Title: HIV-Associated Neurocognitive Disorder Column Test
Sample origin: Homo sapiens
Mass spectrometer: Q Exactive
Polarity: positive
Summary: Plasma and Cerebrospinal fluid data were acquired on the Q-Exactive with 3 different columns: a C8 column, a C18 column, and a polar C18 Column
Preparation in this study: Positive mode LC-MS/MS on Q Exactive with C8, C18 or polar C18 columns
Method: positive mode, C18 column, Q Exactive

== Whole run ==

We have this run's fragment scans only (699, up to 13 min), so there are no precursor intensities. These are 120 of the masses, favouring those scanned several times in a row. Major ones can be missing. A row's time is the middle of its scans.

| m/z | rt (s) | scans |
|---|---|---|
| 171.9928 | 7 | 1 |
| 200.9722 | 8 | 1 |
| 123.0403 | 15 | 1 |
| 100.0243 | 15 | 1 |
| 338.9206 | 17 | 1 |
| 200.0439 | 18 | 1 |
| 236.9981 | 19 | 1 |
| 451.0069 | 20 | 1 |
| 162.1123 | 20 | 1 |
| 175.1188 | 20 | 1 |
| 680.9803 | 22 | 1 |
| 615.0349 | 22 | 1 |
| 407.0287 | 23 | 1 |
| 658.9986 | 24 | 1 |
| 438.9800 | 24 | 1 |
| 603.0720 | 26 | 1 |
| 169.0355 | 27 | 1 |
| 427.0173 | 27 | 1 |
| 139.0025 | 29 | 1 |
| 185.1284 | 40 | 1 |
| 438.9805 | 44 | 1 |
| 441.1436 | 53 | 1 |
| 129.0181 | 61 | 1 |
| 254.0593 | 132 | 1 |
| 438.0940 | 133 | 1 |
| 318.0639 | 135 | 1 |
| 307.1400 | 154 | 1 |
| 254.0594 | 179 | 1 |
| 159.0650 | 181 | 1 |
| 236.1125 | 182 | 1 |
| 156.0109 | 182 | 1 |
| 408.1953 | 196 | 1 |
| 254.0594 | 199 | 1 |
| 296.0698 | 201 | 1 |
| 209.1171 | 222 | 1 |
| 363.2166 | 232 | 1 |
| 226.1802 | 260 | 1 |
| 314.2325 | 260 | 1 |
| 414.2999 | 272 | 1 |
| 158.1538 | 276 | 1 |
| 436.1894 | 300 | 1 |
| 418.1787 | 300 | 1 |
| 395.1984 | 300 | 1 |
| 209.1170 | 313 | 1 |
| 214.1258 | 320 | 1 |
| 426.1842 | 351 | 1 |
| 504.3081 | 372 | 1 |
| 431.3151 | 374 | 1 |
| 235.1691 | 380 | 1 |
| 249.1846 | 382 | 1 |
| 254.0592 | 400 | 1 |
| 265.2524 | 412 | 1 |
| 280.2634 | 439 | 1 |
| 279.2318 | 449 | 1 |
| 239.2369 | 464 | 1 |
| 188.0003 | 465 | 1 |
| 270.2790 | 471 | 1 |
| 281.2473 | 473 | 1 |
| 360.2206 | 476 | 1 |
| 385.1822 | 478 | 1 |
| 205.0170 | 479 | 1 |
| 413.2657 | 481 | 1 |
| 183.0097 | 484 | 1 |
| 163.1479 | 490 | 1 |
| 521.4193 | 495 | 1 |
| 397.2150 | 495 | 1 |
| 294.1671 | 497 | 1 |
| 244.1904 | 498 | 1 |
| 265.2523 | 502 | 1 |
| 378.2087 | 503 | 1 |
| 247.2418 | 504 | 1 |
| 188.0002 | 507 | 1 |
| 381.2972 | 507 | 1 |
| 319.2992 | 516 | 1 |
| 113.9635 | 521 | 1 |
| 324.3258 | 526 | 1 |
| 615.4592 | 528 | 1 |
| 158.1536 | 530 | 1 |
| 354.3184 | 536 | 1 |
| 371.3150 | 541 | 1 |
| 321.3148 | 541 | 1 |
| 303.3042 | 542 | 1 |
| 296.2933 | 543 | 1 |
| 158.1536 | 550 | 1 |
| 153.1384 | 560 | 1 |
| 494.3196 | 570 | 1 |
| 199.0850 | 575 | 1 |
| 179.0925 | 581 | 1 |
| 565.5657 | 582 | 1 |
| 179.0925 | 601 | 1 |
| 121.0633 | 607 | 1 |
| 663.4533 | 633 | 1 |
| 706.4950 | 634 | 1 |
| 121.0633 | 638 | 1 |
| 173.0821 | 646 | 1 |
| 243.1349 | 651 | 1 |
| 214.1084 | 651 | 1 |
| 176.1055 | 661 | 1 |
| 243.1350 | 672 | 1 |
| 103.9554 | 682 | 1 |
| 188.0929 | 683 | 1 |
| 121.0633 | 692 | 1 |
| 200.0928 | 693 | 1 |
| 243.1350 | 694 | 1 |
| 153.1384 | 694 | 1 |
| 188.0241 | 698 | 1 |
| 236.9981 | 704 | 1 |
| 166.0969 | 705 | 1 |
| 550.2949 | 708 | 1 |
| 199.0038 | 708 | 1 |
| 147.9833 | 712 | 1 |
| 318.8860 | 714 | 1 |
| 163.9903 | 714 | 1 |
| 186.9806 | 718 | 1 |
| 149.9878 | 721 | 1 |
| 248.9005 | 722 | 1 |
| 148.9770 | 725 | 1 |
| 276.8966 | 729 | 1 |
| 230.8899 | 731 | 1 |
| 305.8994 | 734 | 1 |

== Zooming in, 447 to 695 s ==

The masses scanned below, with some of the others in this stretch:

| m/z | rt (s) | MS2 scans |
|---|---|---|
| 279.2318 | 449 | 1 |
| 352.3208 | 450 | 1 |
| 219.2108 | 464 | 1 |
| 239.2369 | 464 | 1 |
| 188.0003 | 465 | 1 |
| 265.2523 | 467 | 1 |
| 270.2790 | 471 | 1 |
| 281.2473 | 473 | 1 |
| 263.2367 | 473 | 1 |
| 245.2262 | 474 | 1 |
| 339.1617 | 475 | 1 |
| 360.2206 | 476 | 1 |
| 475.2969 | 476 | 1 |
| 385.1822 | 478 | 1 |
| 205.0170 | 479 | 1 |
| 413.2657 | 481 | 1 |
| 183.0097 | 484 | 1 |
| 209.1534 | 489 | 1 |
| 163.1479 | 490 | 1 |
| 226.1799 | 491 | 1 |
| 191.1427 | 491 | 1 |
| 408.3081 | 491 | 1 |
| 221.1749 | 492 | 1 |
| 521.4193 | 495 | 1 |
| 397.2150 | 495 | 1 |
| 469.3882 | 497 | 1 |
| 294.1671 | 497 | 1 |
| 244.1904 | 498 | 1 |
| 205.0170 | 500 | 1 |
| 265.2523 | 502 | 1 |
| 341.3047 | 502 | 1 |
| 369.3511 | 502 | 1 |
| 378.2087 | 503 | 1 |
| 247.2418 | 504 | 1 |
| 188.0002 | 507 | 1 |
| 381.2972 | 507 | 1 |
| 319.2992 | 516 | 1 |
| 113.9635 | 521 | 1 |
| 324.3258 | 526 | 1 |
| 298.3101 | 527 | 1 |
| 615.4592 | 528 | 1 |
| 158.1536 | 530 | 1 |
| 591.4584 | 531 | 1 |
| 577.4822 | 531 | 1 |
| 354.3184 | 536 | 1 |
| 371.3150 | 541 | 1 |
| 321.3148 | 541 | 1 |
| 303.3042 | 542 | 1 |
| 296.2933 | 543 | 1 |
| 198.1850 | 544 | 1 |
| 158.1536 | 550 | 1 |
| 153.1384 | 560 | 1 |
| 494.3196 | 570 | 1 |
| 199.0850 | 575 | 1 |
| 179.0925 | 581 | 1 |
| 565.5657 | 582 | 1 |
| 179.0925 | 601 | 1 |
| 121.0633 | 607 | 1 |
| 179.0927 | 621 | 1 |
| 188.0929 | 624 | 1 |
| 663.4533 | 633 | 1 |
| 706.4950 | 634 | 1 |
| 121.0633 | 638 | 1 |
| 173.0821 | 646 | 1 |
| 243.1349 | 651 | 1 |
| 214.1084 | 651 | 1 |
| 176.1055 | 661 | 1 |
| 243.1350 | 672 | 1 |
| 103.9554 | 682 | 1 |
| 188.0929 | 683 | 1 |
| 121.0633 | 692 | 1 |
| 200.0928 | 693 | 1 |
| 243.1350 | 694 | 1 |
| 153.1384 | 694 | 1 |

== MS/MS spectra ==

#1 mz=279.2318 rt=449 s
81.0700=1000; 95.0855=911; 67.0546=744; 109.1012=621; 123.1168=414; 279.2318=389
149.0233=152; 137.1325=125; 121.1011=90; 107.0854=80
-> Composition C18H31O2+; not identified further. Likely class: Fatty Acyls.
Peaks: 279.2318 = precursor; 137.1325 = C10H17+; 123.1168 = C9H15+; 121.1011 = C9H13+; 109.1012 = C8H13+; 107.0854 = C8H11+; 95.0855 = C7H11+; 81.0700 = C6H9+; 67.0546 = C5H7+

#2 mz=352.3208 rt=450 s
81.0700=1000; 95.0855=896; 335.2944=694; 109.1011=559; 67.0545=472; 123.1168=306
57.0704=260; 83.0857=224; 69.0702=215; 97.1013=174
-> Ion C22H42NO2+, likely [M+NH4]+ of C22H38O2; structure open. Likely class: Fatty Acyls.
Peaks: 335.2944 = C22H39O2+ (loss of NH3); 123.1168 = C9H15+; 109.1011 = C8H13+; 97.1013 = C7H13+; 95.0855 = C7H11+; 83.0857 = C6H11+; 81.0700 = C6H9+; 69.0702 = C5H9+; 67.0545 = C5H7+; 57.0704 = C4H9+

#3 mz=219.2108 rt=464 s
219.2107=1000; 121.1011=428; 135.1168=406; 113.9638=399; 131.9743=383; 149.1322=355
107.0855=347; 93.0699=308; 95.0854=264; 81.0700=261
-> Composition C16H27+; not identified further.
Peaks: 219.2107 = precursor; 149.1322 = C11H17+ (loss of C5H10); 135.1168 = C10H15+ (loss of C6H12); 121.1011 = C9H13+ (loss of C7H14); 107.0855 = C8H11+; 95.0854 = C7H11+; 93.0699 = C7H9+; 81.0700 = C6H9+

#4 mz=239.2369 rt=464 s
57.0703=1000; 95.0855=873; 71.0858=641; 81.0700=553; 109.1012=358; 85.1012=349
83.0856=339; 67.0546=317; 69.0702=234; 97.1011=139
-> Composition C16H31O+; not identified further.
Peaks: 109.1012 = C8H13+; 97.1011 = C7H13+; 95.0855 = C7H11+; 85.1012 = C6H13+; 83.0856 = C6H11+; 81.0700 = C6H9+; 71.0858 = C5H11+; 69.0702 = C5H9+; 67.0546 = C5H7+; 57.0703 = C4H9+

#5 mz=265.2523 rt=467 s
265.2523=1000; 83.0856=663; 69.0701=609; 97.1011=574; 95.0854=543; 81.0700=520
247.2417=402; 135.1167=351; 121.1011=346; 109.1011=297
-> Composition C18H33O+; not identified further. Likely class: Fatty Acyls.
Peaks: 265.2523 = precursor; 247.2417 = C18H31+ (loss of H2O); 135.1167 = C10H15+; 121.1011 = C9H13+; 109.1011 = C8H13+; 97.1011 = C7H13+; 95.0854 = C7H11+; 83.0856 = C6H11+; 81.0700 = C6H9+; 69.0701 = C5H9+

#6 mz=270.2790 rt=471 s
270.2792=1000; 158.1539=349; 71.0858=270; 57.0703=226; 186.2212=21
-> Ion C17H36NO+, likely [M+H]+ of C17H35NO; structure open.
Peaks: 270.2792 = precursor; 186.2212 = C12H28N+ (loss of C5H8O); 158.1539 = C9H20NO+; 71.0858 = C5H11+; 57.0703 = C4H9+
Candidates for C17H35NO [M+H]+, with the chance of each: N,N-bis(2-ethylhexyl)formamide, CCCCC(CC)CN(C=O)CC(CC)CCCC, p=0.28; N,N-dioctylformamide, CCCCCCCCN(C=O)CCCCCCCC, p=0.06; N-octylnonanamide, CCCCCCCCNC(=O)CCCCCCCC, p=0.04; not listed, p=0.62

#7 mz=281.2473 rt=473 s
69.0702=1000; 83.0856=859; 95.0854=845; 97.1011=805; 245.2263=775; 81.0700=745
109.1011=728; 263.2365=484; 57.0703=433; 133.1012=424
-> Composition C18H33O2+; not identified further. Likely class: Fatty Acyls.
Peaks: 263.2365 = C18H31O+ (loss of H2O); 245.2263 = C18H29+ (loss of 2 H2O); 133.1012 = C10H13+; 109.1011 = C8H13+; 97.1011 = C7H13+; 95.0854 = C7H11+; 83.0856 = C6H11+; 81.0700 = C6H9+; 69.0702 = C5H9+; 57.0703 = C4H9+

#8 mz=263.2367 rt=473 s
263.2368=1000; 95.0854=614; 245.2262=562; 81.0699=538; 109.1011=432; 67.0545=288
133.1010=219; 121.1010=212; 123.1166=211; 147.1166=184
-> Composition C18H31O+; not identified further.
Peaks: 263.2368 = precursor; 245.2262 = C18H29+ (loss of H2O); 147.1166 = C11H15+; 133.1010 = C10H13+; 123.1166 = C9H15+; 121.1010 = C9H13+; 109.1011 = C8H13+; 95.0854 = C7H11+; 81.0699 = C6H9+; 67.0545 = C5H7+

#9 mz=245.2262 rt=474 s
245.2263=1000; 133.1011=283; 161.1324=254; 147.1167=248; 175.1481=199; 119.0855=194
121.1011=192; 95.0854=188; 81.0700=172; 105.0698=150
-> Composition C18H29+; not identified further.
Peaks: 245.2263 = precursor; 175.1481 = C13H19+ (loss of C5H10); 161.1324 = C12H17+ (loss of C6H12); 147.1167 = C11H15+ (loss of C7H14); 133.1011 = C10H13+; 121.1011 = C9H13+; 119.0855 = C9H11+; 105.0698 = C8H9+; 95.0854 = C7H11+; 81.0700 = C6H9+

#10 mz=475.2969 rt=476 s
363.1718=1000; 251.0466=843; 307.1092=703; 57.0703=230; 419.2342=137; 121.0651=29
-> Ion C28H44O4P+, likely [M+H]+ of C28H43O4P; structure open. Likely class: Organic phosphoric acids and derivatives.
Peaks: 419.2342 = C24H36O4P+ (loss of C4H8); 363.1718 = C20H28O4P+; 307.1092 = C16H20O4P+; 251.0466 = C12H12O4P+; 57.0703 = C4H9+
Candidates for C28H43O4P [M+H]+, with the chance of each: bis(2,4-ditert-butylphenyl) hydrogen phosphate, CC(C)(C)c1ccc(OP(=O)(O)Oc2ccc(C(C)(C)C)cc2C(C)(C)C)c(C(C)(C)C)c1, p=0.42; not listed, p=0.58

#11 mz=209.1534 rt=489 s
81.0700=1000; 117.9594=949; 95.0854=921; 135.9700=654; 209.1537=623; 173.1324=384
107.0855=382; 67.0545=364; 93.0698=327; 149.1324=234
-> Composition C13H21O2+; not identified further.
Peaks: 209.1537 = precursor; 173.1324 = C13H17+ (loss of 2 H2O); 149.1324 = C11H17+ (loss of C2H4O2); 107.0855 = C8H11+; 95.0854 = C7H11+; 93.0698 = C7H9+; 81.0700 = C6H9+; 67.0545 = C5H7+

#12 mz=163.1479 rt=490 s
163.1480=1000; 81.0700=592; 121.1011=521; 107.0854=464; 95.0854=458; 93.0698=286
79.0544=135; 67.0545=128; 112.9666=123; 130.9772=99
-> Composition C12H19+; not identified further.
Peaks: 163.1480 = precursor; 121.1011 = C9H13+ (loss of C3H6); 107.0854 = C8H11+ (loss of C4H8); 95.0854 = C7H11+ (loss of C5H8); 93.0698 = C7H9+ (loss of C5H10); 81.0700 = C6H9+ (loss of C6H10); 79.0544 = C6H7+ (loss of C6H12); 67.0545 = C5H7+ (loss of C7H12)

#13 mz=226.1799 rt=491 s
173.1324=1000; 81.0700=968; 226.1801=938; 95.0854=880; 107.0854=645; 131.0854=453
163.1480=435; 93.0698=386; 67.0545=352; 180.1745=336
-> Composition C13H24NO2+; not identified further.
Peaks: 226.1801 = precursor; 180.1745 = C12H22N+ (loss of CH2O2); 173.1324 = C13H17+ (loss of 2 H2O + NH3); 163.1480 = C12H19+ (loss of CH5NO2); 131.0854 = C10H11+; 107.0854 = C8H11+; 95.0854 = C7H11+; 93.0698 = C7H9+; 81.0700 = C6H9+; 67.0545 = C5H7+

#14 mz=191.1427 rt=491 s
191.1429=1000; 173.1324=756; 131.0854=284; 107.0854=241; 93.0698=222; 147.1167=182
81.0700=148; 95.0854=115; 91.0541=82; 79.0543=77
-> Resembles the [M+H]+ spectrum of b-Caryophyllene oxide (C=C1CCC2OC2(C)CCC2C1CC2(C)C, m/z 221.1900); the precursor differs by -C2H6. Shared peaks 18, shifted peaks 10. That gives C13H18O ([M+H]+). The link is tentative.
Peaks: 191.1429 = precursor; 173.1324 = C13H17+ (loss of H2O); 147.1167 = C11H15+ (loss of C2H4O); 131.0854 = C10H11+ (loss of C3H8O); 107.0854 = C8H11+ (loss of C5H8O); 95.0854 = C7H11+ (loss of C6H8O); 93.0698 = C7H9+ (loss of C6H10O); 91.0541 = C7H7+; 81.0700 = C6H9+; 79.0543 = C6H7+

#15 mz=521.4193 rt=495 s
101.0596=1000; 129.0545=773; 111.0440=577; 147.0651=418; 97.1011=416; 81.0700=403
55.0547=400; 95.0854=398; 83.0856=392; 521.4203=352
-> Ion C32H57O5+, likely [M+H]+ of C32H56O5; structure open.
Peaks: 521.4203 = precursor; 147.0651 = C6H11O4+; 129.0545 = C6H9O3+; 111.0440 = C6H7O2+; 101.0596 = C5H9O2+; 97.1011 = C7H13+; 95.0854 = C7H11+; 83.0856 = C6H11+; 81.0700 = C6H9+; 55.0547 = C4H7+

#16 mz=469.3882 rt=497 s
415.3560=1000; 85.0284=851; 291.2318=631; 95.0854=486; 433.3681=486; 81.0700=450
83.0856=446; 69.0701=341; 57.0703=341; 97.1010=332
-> Formula C28H52O5 ([M+H]+), rings plus double bonds: 3. No structure assigned.
Peaks: 433.3681 = C28H49O3+ (loss of 2 H2O); 415.3560 = C28H47O2+ (loss of 3 H2O); 97.1010 = C7H13+; 95.0854 = C7H11+; 85.0284 = C4H5O2+; 83.0856 = C6H11+; 81.0700 = C6H9+; 69.0701 = C5H9+; 57.0703 = C4H9+

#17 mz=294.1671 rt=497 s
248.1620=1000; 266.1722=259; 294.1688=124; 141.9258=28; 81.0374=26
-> Composition C14H25NNaO4+; not identified further.
Peaks: 294.1688 = precursor; 266.1722 = C13H25NNaO3+ (loss of CO); 248.1620 = C13H23NNaO2+ (loss of CH2O2)

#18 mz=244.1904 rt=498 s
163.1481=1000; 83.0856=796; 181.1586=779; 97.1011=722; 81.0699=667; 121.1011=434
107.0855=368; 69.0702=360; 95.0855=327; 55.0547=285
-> Composition C13H26NO3+; not identified further.
Peaks: 181.1586 = C12H21O+ (loss of CH5NO2); 163.1481 = C12H19+; 121.1011 = C9H13+; 107.0855 = C8H11+; 97.1011 = C7H13+; 95.0855 = C7H11+; 83.0856 = C6H11+; 81.0699 = C6H9+; 69.0702 = C5H9+; 55.0547 = C4H7+

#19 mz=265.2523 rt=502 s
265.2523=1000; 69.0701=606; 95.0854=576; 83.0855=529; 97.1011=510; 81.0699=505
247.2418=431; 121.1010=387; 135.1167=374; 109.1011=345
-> Composition C18H33O+; not identified further. Likely class: Fatty Acyls.
Peaks: 265.2523 = precursor; 247.2418 = C18H31+ (loss of H2O); 135.1167 = C10H15+; 121.1010 = C9H13+; 109.1011 = C8H13+; 97.1011 = C7H13+; 95.0854 = C7H11+; 83.0855 = C6H11+; 81.0699 = C6H9+; 69.0701 = C5H9+

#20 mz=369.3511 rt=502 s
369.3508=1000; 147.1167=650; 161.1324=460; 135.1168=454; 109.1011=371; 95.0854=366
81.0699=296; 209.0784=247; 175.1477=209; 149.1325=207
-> Composition C27H45+; not identified further. Likely class: Steroids and steroid derivatives.
Peaks: 369.3508 = precursor; 175.1477 = C13H19+; 161.1324 = C12H17+; 149.1325 = C11H17+; 147.1167 = C11H15+; 135.1168 = C10H15+; 109.1011 = C8H13+; 95.0854 = C7H11+; 81.0699 = C6H9+

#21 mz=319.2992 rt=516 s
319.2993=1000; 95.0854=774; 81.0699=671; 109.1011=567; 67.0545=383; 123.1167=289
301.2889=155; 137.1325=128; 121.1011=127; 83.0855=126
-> Composition C22H39O+; not identified further. Likely class: Fatty Acyls.
Peaks: 319.2993 = precursor; 301.2889 = C22H37+ (loss of H2O); 137.1325 = C10H17+; 123.1167 = C9H15+; 121.1011 = C9H13+; 109.1011 = C8H13+; 95.0854 = C7H11+; 83.0855 = C6H11+; 81.0699 = C6H9+; 67.0545 = C5H7+

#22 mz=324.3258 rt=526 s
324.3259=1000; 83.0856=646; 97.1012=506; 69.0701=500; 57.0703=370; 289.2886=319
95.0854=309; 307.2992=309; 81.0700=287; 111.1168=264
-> Likely the lipid FA 21:1 amide (C21H41NO, [M+H]+).
Peaks: 324.3259 = precursor; 307.2992 = C21H39O+ (loss of NH3); 289.2886 = C21H37+ (loss of H2O + NH3); 111.1168 = C8H15+; 97.1012 = C7H13+; 95.0854 = C7H11+; 83.0856 = C6H11+; 81.0700 = C6H9+; 69.0701 = C5H9+; 57.0703 = C4H9+

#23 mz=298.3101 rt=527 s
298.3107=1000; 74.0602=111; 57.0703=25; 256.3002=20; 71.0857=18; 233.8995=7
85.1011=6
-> Ion C19H40NO+, likely [M+H]+ of C19H39NO; structure open.
Peaks: 298.3107 = precursor; 256.3002 = C17H38N+ (loss of C2H2O); 85.1011 = C6H13+; 74.0602 = C3H8NO+; 71.0857 = C5H11+; 57.0703 = C4H9+
Candidates for C19H39NO [M+H]+, with the chance of each: N-hexadecyl-N-methylacetamide, CCCCCCCCCCCCCCCCN(C)C(C)=O, p=0.18; not listed, p=0.82

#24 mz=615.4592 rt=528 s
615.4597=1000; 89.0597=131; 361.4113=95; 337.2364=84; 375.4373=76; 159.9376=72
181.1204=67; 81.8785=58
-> Ion formula probably C36H64NaO6+.

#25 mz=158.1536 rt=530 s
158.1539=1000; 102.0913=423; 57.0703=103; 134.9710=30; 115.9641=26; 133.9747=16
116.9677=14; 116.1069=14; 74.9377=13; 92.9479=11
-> Ion C9H20NO+, likely [M+H]+ of C9H19NO; structure open.
Peaks: 158.1539 = precursor; 102.0913 = C5H12NO+ (loss of C4H8); 57.0703 = C4H9+

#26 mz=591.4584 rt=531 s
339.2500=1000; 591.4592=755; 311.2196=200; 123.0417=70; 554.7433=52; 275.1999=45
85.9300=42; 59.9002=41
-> Ion formula probably C34H64NaO6+.
Peaks: 591.4592 = precursor; 339.2500 = C18H36NaO4+; 311.2196 = C16H32NaO4+; 275.1999 = C18H27O2+; 123.0417 = C5H8NaO2+

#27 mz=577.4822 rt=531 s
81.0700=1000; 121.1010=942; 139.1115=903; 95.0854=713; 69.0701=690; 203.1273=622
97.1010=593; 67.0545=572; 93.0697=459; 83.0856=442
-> A weak lead: FA 36:3;O4, C36H66O6, [M+H-H2O]+.
Peaks: 203.1273 = C10H19O4+; 139.1115 = C9H15O+; 121.1010 = C9H13+; 97.1010 = C7H13+; 95.0854 = C7H11+; 93.0697 = C7H9+; 83.0856 = C6H11+; 81.0700 = C6H9+; 69.0701 = C5H9+; 67.0545 = C5H7+

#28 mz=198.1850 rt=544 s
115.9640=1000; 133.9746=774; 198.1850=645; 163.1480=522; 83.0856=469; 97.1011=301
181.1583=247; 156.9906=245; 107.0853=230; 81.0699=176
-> Composition C12H24NO+; not identified further.
Peaks: 198.1850 = precursor; 181.1583 = C12H21O+ (loss of NH3); 163.1480 = C12H19+ (loss of H2O + NH3); 107.0853 = C8H11+; 97.1011 = C7H13+; 83.0856 = C6H11+; 81.0699 = C6H9+

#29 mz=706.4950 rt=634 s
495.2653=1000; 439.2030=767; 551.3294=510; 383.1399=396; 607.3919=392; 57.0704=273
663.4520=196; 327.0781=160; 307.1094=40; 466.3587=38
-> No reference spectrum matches. Ranked ion formulas (unconfirmed): C44H69NO4P+, score 0.19.

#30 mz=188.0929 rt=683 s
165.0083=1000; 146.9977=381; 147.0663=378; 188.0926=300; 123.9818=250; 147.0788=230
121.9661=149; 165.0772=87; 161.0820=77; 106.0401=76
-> Ion formula probably C9H10N5+. The call may need more than this one scan. Much of the strong signal is not assigned to this ion.

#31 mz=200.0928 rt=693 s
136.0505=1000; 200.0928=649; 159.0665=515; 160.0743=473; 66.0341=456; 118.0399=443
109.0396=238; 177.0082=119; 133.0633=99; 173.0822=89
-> Composition C10H10N5+; not identified further.
Peaks: 200.0928 = precursor; 173.0822 = C9H9N4+ (loss of HCN); 160.0743 = C8H8N4+•; 159.0665 = C8H7N4+ (loss of C2H3N); 118.0399 = C6H4N3+ (loss of C4H6N2); 66.0341 = C4H4N+

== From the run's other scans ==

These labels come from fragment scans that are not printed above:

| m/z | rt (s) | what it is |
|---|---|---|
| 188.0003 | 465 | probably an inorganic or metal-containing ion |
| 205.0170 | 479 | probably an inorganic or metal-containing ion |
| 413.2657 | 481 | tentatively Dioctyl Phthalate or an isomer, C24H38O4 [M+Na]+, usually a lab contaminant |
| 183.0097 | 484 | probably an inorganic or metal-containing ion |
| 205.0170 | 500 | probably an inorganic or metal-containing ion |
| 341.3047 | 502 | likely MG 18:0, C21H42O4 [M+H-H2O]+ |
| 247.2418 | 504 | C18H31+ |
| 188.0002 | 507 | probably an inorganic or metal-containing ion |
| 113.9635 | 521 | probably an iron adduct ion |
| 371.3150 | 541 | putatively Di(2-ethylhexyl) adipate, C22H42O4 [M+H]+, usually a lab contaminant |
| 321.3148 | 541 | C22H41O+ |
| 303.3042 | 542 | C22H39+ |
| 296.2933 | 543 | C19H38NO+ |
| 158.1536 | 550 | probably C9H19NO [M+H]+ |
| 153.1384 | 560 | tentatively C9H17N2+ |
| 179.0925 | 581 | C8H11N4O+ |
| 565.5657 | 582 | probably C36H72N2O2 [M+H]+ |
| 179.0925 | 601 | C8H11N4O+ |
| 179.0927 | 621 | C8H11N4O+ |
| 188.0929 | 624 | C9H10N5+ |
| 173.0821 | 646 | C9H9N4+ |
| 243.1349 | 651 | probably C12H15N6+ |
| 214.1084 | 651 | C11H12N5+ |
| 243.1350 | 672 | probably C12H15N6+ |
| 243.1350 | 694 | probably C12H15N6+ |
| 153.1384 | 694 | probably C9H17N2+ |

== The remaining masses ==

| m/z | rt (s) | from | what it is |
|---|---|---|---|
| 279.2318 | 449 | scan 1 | C18H31O2+ |
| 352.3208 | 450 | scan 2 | probably C22H38O2 [M+NH4]+ |
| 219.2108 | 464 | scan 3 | C16H27+ |
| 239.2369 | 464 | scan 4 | C16H31O+ |
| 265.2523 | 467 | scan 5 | C18H33O+ |
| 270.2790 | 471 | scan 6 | probably C17H35NO [M+H]+ |
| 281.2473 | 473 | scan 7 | C18H33O2+ |
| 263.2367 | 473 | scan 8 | C18H31O+ |
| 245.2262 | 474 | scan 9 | C18H29+ |
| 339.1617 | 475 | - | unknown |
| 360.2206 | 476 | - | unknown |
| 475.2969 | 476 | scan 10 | probably C28H43O4P [M+H]+ |
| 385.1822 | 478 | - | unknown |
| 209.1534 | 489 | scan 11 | C13H21O2+ |
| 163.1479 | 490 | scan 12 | C12H19+ |
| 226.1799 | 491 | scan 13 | C13H24NO2+ |
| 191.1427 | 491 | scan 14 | probably C13H18O [M+H]+ |
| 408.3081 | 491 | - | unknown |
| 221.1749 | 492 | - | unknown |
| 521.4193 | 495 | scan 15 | probably C32H56O5 [M+H]+ |
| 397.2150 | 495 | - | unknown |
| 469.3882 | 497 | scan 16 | probably C28H52O5 [M+H]+ |
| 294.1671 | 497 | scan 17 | C14H25NNaO4+ |
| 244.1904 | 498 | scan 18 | C13H26NO3+ |
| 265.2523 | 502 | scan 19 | C18H33O+ |
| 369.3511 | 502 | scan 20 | C27H45+ |
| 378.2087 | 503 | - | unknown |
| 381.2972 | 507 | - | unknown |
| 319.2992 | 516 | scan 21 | C22H39O+ |
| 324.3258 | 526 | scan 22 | likely FA 21:1 amide, C21H41NO [M+H]+ |
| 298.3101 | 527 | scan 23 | probably C19H39NO [M+H]+ |
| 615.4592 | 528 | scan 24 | tentatively C36H64NaO6+ |
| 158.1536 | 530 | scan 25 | probably C9H19NO [M+H]+ |
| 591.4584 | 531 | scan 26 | tentatively C34H64NaO6+ |
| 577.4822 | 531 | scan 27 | tentatively FA 36:3;O4, C36H66O6 [M+H-H2O]+ |
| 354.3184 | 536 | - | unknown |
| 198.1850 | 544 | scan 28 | C12H24NO+ |
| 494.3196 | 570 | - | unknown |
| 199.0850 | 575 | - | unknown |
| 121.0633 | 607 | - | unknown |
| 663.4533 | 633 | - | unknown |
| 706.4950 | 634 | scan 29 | unknown |
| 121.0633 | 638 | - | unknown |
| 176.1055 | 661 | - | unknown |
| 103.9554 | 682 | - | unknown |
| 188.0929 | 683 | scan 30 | tentatively C9H10N5+ (the spectrum may be mixed) |
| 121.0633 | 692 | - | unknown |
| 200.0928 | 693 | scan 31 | C10H10N5+ |